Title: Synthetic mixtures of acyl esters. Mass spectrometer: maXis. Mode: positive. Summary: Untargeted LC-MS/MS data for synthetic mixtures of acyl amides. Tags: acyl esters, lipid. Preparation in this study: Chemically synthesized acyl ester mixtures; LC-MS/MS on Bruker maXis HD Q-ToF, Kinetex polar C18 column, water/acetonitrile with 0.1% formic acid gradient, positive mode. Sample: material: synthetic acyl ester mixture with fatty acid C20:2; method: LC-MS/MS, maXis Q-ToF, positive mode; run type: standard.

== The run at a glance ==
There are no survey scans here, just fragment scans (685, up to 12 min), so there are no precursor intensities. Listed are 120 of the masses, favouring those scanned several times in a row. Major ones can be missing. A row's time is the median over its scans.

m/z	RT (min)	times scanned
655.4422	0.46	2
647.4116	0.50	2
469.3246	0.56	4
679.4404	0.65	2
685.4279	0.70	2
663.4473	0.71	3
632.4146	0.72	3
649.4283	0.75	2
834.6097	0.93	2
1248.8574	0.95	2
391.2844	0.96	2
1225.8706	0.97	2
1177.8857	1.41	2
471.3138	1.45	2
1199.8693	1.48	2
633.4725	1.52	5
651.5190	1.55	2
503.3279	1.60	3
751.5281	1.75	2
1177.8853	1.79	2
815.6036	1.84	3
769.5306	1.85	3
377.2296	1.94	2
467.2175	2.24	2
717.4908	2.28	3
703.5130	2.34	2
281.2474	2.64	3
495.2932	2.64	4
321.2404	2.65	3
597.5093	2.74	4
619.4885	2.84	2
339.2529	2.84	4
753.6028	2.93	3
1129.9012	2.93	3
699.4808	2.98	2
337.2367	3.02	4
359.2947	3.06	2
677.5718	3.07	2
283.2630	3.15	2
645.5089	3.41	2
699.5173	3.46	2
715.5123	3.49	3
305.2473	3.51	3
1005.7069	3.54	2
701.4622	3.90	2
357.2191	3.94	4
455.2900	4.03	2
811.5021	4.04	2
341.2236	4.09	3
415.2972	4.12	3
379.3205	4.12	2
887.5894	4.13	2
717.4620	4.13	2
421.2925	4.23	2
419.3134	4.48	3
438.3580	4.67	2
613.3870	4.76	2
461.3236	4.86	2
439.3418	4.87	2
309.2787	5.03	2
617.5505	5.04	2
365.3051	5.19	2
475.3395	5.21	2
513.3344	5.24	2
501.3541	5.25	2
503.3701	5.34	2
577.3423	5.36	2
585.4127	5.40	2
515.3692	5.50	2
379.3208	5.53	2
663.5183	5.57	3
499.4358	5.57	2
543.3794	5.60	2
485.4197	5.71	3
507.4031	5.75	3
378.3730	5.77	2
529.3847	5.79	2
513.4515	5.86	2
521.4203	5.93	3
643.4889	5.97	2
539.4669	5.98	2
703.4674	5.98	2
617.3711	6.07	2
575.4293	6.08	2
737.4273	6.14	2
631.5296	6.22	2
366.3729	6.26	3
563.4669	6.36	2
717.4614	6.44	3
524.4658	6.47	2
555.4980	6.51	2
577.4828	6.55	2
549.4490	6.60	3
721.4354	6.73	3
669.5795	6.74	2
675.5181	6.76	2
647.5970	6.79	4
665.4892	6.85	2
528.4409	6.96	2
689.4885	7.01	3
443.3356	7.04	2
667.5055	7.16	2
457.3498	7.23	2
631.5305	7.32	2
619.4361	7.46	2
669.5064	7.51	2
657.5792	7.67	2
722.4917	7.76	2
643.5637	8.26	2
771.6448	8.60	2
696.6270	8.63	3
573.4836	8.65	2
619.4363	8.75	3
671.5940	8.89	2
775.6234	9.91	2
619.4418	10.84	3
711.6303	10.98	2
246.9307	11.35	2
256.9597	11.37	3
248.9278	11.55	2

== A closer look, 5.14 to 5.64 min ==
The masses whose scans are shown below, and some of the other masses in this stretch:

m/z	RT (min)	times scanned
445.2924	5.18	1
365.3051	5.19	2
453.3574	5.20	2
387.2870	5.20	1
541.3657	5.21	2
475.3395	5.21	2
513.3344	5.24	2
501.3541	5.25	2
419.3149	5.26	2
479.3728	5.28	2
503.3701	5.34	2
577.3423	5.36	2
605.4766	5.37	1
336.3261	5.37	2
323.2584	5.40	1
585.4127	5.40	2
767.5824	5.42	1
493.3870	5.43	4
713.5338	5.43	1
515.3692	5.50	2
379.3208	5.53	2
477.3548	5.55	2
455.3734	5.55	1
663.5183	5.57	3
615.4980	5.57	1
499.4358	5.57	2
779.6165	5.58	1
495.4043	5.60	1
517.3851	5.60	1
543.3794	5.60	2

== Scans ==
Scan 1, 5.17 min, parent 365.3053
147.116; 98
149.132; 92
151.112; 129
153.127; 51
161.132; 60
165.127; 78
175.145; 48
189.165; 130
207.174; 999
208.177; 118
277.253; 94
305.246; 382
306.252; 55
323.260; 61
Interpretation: Fragments: 277.253 C19H33O+, 207.174 C14H23O+, 151.112 C10H15O+, 147.116 C11H15+. Ion C23H41O3+, likely [M+H]+ of C23H40O3; structure open. Confidence 0.94.

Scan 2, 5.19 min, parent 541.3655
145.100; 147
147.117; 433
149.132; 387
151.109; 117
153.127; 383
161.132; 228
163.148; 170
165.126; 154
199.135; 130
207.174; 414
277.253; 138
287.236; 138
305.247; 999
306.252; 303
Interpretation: Low-mass fragments fit 153.127 C10H17O+, 147.117 C11H15+, 145.100 C11H13+. Tentative formulas, best first: C32H49N2O5+ 0.10. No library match.

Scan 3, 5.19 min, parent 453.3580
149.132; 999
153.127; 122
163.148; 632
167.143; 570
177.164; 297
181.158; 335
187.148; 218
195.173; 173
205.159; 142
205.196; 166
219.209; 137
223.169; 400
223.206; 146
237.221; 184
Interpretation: Assigned product ions: 223.169 C14H23O2+, 167.143 C11H19O+. Ion C27H49O5+, likely [M+H]+ of C27H48O5; structure open. Confidence 0.71.

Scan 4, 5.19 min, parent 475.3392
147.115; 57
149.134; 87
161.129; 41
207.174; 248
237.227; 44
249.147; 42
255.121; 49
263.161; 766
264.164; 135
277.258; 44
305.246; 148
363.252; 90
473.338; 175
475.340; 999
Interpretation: Appears at about the same time as scan 3, and together they fit one molecule, C27H48O5, as [M+H]+ there and [M+Na]+ here. So this ion is probably C27H48NaO5+.

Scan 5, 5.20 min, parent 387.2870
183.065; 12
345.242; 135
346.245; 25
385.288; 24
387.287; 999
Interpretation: Comes out with scan 1, and the two masses fit one molecule, C23H40O3, as [M+H]+ there and [M+Na]+ here. That would make the ion C23H40NaO3+.

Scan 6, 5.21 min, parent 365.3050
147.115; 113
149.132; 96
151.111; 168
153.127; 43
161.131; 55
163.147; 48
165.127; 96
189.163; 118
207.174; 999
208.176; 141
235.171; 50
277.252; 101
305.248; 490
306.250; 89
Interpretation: Assigned ions: 277.252 C19H33O+, 207.174 C14H23O+, 189.163 C14H21+, 151.111 C10H15O+. Ion C23H41O3+, likely [M+H]+ of C23H40O3; structure open. Confidence 0.94.

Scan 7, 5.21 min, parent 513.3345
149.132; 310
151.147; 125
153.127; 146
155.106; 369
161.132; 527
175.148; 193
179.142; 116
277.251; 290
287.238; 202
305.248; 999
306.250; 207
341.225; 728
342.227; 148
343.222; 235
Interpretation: Low-mass fragments fit 155.106 C9H15O2+, 153.127 C10H17O+. No confident formula. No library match.

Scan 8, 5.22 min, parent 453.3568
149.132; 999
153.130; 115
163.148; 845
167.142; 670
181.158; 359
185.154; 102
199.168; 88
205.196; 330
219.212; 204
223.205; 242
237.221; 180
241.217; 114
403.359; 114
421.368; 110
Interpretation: Fragments: 223.205 C15H27O+, 205.196 C15H25+, 181.158 C12H21O+, 167.142 C11H19O+. Ion C27H49O5+, likely [M+H]+ of C27H48O5; structure open. Confidence 0.72.

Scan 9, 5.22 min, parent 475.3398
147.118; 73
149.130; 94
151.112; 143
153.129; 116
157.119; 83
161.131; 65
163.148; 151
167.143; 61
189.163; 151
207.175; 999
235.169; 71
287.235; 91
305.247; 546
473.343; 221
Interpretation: Elutes with scan 3, and together they fit one molecule, C27H48O5, as [M+H]+ there and [M+Na]+ here. So this ion is probably C27H48NaO5+.

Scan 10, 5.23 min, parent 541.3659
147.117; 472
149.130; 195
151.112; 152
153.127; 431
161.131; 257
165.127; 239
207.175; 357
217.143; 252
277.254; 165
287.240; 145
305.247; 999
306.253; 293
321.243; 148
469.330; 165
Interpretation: Low-mass fragments fit 165.127 C11H17O+, 153.127 C10H17O+, 151.112 C10H15O+, 147.117 C11H15+. No confident formula. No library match.

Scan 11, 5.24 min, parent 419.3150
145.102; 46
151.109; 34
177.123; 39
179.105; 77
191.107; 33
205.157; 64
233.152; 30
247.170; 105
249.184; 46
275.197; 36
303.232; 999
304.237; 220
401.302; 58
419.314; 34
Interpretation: Tentative composition C24H44NaO4+. A better scan would help confirm this.

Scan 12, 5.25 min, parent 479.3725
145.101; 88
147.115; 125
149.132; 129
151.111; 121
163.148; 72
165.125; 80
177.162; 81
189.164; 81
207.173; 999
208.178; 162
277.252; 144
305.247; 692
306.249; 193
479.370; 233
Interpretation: Assigned product ions: 277.252 C19H33O+, 207.173 C14H23O+. Tentative composition C29H51O5+. Confidence 0.58.

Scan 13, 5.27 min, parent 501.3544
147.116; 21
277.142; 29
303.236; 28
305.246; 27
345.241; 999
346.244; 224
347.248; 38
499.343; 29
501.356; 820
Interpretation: Tentative composition C29H50NaO5+. This ion alone may not settle the call. Confidence 0.78.

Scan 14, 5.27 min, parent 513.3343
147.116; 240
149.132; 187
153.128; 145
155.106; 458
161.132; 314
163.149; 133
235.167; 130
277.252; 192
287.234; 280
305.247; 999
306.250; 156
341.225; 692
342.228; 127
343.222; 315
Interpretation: Low-mass fragments fit 155.106 C9H15O2+, 147.116 C11H15+. No confident formula. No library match.

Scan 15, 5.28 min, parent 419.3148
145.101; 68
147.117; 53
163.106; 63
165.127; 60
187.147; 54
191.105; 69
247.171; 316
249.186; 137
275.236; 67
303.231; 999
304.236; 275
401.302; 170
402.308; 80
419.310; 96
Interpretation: Precursor loses H2O to 401.302. Tentative composition C24H44NaO4+. A better scan would help confirm this.

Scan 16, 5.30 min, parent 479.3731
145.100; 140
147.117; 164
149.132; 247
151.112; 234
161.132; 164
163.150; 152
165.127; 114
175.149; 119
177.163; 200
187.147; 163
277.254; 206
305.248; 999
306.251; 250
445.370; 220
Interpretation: Fragment formulas: 177.163 C13H21+, 151.112 C10H15O+, 147.117 C11H15+. Tentative composition C29H51O5+. Confidence 0.58.

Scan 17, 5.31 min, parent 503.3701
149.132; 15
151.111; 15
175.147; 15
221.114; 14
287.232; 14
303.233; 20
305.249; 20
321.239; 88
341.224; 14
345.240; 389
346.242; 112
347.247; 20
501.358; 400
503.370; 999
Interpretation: The ion is C29H52NaO5+. This ion alone may not settle the call.

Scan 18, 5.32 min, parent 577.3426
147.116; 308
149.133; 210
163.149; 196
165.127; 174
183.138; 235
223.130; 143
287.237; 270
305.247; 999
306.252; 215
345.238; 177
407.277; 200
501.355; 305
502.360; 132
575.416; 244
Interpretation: Low-mass fragments fit 165.127 C11H17O+, 147.116 C11H15+. No confident formula. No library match.

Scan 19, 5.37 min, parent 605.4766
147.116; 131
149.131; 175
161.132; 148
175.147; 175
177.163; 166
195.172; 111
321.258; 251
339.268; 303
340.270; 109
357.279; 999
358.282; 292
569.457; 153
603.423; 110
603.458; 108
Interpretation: Tentative composition C37H65O6+. Confidence 0.82.

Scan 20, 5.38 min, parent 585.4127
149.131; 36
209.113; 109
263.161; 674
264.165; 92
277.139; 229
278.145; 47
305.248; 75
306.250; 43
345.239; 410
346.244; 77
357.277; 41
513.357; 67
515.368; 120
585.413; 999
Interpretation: C30H55F2N6OS+ fits the precursor's mass; [M+H]+ of C30H54F2N6OS. Structure not assigned.

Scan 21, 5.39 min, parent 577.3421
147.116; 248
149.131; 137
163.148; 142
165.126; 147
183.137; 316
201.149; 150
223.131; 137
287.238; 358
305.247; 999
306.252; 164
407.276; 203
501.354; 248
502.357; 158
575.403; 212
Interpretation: Low-mass fragments fit 147.116 C11H15+. No confident formula. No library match.

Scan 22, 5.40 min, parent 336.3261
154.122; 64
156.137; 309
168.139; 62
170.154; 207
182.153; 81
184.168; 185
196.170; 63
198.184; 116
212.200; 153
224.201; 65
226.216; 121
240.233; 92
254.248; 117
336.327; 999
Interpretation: Assigned ions: 170.154 C10H20NO+, 156.137 C9H18NO+. Tentatively the lipid FA 20:2 amide of dimethylamine (C22H41NO, [M+H]+). Confidence 0.71.

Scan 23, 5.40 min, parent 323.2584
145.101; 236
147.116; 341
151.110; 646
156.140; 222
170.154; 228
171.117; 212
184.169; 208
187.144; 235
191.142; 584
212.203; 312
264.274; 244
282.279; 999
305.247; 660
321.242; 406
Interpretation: Assigned product ions: 191.142 C13H19O+, 171.117 C13H15+, 147.116 C11H15+, 145.101 C11H13+. Ion C20H35O3+, likely [M+H]+ of C20H34O3; structure open.

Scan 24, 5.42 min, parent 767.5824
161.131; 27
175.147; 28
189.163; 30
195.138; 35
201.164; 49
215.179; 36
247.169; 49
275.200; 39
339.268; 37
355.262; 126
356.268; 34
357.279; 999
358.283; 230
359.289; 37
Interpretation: Assigned product ions: 357.279 C24H37O2+, 355.262 C24H35O2+, 247.169 C16H23O2+, 201.164 C15H21+. Ion C48H79O7+, likely [M+H]+ of C48H78O7; structure open. Confidence 0.89. Class: Steroids and steroid derivatives.
Structure candidates for C48H78O7 [M+H]+, most likely first:
- 0.12 CC(CCC(=O)OC1CCC2(C)C(C1)CC(O)C1C2CCC2(C)C(C(C)CCC(=O)O)CCC12)C1CCC2C3C(O)CC4CC(O)CCC4(C)C3CCC12C
- 0.08 CC(CCC(=O)OC1CCC2(C)C(CCC3C2CC(O)C2(C)C(C(C)CCC(=O)O)CCC32)C1)C1CCC2C3CCC4CC(O)CCC4(C)C3CC(O)C12C
- 0.03 CC(CCC(=O)O)C1CCC2C3C(O)CC4CC(OC(=O)CCC(C)C5CCC6C7CCC8CC(O)CCC8(C)C7CC(O)C56C)CCC4(C)C3CCC12C
- 0.03 CC(CCC(=O)OC1CCC2(C)C(C1)CC(O)C1C2CCC2(C)C(C(C)CCC(=O)O)CCC12)C1CCC2C3CC(O)C4CC(O)CCC4(C)C3CCC12C
- 0.03 CC(CCC(=O)OC1CC2CC(O)CCC2(C)C2CCC3(C)C(C(C)CCC(=O)O)CCC3C12)C1CCC2C3C(O)CC4CC(O)CCC4(C)C3CCC12C
- 0.71 none of these

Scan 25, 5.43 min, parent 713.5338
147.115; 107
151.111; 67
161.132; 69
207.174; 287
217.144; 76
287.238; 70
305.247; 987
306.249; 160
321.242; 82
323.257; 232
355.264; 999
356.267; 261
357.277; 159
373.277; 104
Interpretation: Fragments: 357.277 C24H37O2+, 355.264 C24H35O2+, 323.257 C20H35O3+, 207.174 C14H23O+. Tentative composition C44H73O7+. Confidence 0.62.

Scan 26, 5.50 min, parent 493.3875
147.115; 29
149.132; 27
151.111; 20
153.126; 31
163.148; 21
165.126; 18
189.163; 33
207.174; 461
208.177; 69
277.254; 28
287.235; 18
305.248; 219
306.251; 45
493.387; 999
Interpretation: Tentative composition C30H53O5+. A better scan would help confirm this. Confidence 0.58.

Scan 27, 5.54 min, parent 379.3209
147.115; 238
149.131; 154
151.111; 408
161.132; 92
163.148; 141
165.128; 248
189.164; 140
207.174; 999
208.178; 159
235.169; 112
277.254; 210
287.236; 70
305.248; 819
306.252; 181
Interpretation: Fragments: 207.174 C14H23O+, 151.111 C10H15O+. Ion C24H43O3+, likely [M+H]+ of C24H42O3; structure open. Confidence 0.86.

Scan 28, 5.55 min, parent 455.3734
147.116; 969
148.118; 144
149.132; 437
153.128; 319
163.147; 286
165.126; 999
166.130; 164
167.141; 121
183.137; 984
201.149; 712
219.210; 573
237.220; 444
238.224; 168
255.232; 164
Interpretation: Fragment formulas: 237.220 C16H29O+, 219.210 C16H27+, 183.137 C11H19O2+, 165.126 C11H17O+, 153.128 C10H17O+, 147.116 C11H15+. Ion C27H51O5+, likely [M+H]+ of C27H50O5; structure open. Confidence 0.77. Class: Fatty Acyls.

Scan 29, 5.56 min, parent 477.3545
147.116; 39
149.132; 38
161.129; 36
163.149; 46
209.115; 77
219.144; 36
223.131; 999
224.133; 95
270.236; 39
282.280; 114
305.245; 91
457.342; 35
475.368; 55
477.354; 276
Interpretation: Appears at about the same time as scan 28, and the two masses fit one molecule, C27H50O5, as [M+H]+ there and [M+Na]+ here. The ion is then C27H50NaO5+.

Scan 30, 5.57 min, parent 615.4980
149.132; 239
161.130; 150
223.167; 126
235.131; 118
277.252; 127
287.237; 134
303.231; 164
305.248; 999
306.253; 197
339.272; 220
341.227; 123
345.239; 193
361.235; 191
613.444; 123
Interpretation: Assigned product ions: 303.231 C20H31O2+, 287.237 C20H31O+, 277.252 C19H33O+, 235.131 C14H19O3+. The ion is C39H67O5+. Confidence 0.91.

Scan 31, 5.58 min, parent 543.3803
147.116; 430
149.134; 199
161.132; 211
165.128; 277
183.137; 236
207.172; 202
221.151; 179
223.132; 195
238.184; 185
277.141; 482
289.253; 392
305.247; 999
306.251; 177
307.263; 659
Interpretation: Low-mass fragments fit 165.128 C11H17O+, 147.116 C11H15+. No confident formula. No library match.

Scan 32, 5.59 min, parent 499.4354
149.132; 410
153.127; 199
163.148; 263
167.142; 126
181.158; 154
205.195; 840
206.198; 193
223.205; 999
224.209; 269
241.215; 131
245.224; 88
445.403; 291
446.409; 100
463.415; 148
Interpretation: Precursor loses 3 H2O to 445.403. Assigned product ions: 445.403 C30H53O2+, 223.205 C15H27O+, 205.195 C15H25+. Tentatively 15-(15-hydroxypentadecanoyloxy)pentadecanoic acid, O=C(O)CCCCCCCCCCCCCCOC(=O)CCCCCCCCCCCCCCO or a related isomer (C30H58O5, [M+H]+). Confidence 0.50.
Structure candidates for C30H58O5 [M+H]+, most likely first:
- 0.42 15-(15-hydroxypentadecanoyloxy)pentadecanoic acid, O=C(O)CCCCCCCCCCCCCCOC(=O)CCCCCCCCCCCCCCO
- 0.58 none of these

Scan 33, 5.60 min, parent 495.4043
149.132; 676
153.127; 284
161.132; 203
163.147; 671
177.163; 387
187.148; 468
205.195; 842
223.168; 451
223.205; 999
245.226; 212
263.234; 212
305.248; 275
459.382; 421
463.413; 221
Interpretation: Precursor loses 2 H2O to 459.382. Tentative formulas, best first: C30H55O5+ 0.77. If C30H55O5+: fragments: 223.205 C15H27O+, 205.195 C15H25+. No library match. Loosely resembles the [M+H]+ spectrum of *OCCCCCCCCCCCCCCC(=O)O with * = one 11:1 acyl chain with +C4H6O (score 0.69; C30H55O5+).

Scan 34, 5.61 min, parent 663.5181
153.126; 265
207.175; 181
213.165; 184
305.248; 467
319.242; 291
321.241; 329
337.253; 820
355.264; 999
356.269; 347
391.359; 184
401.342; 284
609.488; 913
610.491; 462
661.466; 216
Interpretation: Fragment formulas: 609.488 C40H65O4+, 355.264 C24H35O2+, 337.253 C24H33O+, 321.241 C20H33O3+. Ion C40H71O7+, likely [M+H]+ of C40H70O7; structure open. Confidence 0.75.
Structure candidates for C40H70O7 [M+H]+, most likely first:
- 0.13 CC(CCC(=O)O)C1CCC2C3C(O)CC4CC(O)CC(CCCCCCCCCCCCCCCC(=O)O)C4(C)C3CC(O)C12C
- 0.05 CC(CCC(=O)OCCCCCCCCCCCCCCCC(=O)O)C1CCC2C3C(O)CC4CC(O)CCC4(C)C3CC(O)C12C (in silico)
- 0.82 none of these

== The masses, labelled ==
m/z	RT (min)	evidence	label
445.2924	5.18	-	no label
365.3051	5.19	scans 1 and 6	probably C23H40O3 [M+H]+
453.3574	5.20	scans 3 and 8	probably C27H48O5 [M+H]+
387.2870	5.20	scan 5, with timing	probably [M+Na]+ of the molecule that gives 365.3051 (C23H40O3)
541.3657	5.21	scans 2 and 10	no label
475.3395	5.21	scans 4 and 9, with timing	probably [M+Na]+ of the molecule that gives 453.3574 (C27H48O5)
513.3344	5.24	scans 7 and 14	no label
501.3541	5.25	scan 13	tentatively C29H50NaO5+
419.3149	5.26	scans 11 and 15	tentatively C24H44NaO4+
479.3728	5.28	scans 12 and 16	tentatively C29H51O5+
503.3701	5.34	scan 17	probably C29H52NaO5+
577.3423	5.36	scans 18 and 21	no label
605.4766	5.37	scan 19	tentatively C37H65O6+
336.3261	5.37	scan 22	tentatively FA 20:2 amide of dimethylamine, C22H41NO [M+H]+
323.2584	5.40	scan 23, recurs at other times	probably C20H34O3 [M+H]+ (perhaps background, or a peak's tail)
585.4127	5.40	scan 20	probably C30H54F2N6OS [M+H]+
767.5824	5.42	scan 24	probably C48H78O7 [M+H]+
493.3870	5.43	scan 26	tentatively C30H53O5+
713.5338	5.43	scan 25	tentatively C44H73O7+
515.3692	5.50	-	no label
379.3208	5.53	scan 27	probably C24H42O3 [M+H]+
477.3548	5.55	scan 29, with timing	probably [M+Na]+ of the molecule that gives 455.3734 (C27H50O5)
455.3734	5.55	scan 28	probably C27H50O5 [M+H]+
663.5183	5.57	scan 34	probably C40H70O7 [M+H]+
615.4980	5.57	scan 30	C39H67O5+
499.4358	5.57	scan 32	tentatively 15-(15-hydroxypentadecanoyloxy)pentadecanoic acid or an isomer, C30H58O5 [M+H]+
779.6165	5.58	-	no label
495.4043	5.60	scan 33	no label
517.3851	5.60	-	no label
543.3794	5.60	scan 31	no label

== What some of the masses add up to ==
- At 5.19 min, 2 masses probably come from one molecule, C23H40O3: 365.3051 [M+H]+ and 387.2870 [M+Na]+.
- At 5.20 min, 2 masses probably come from one molecule, C27H48O5: 453.3574 [M+H]+ and 475.3395 [M+Na]+.
- At 5.55 min, 2 masses probably come from one molecule, C27H50O5: 455.3734 [M+H]+ and 477.3548 [M+Na]+.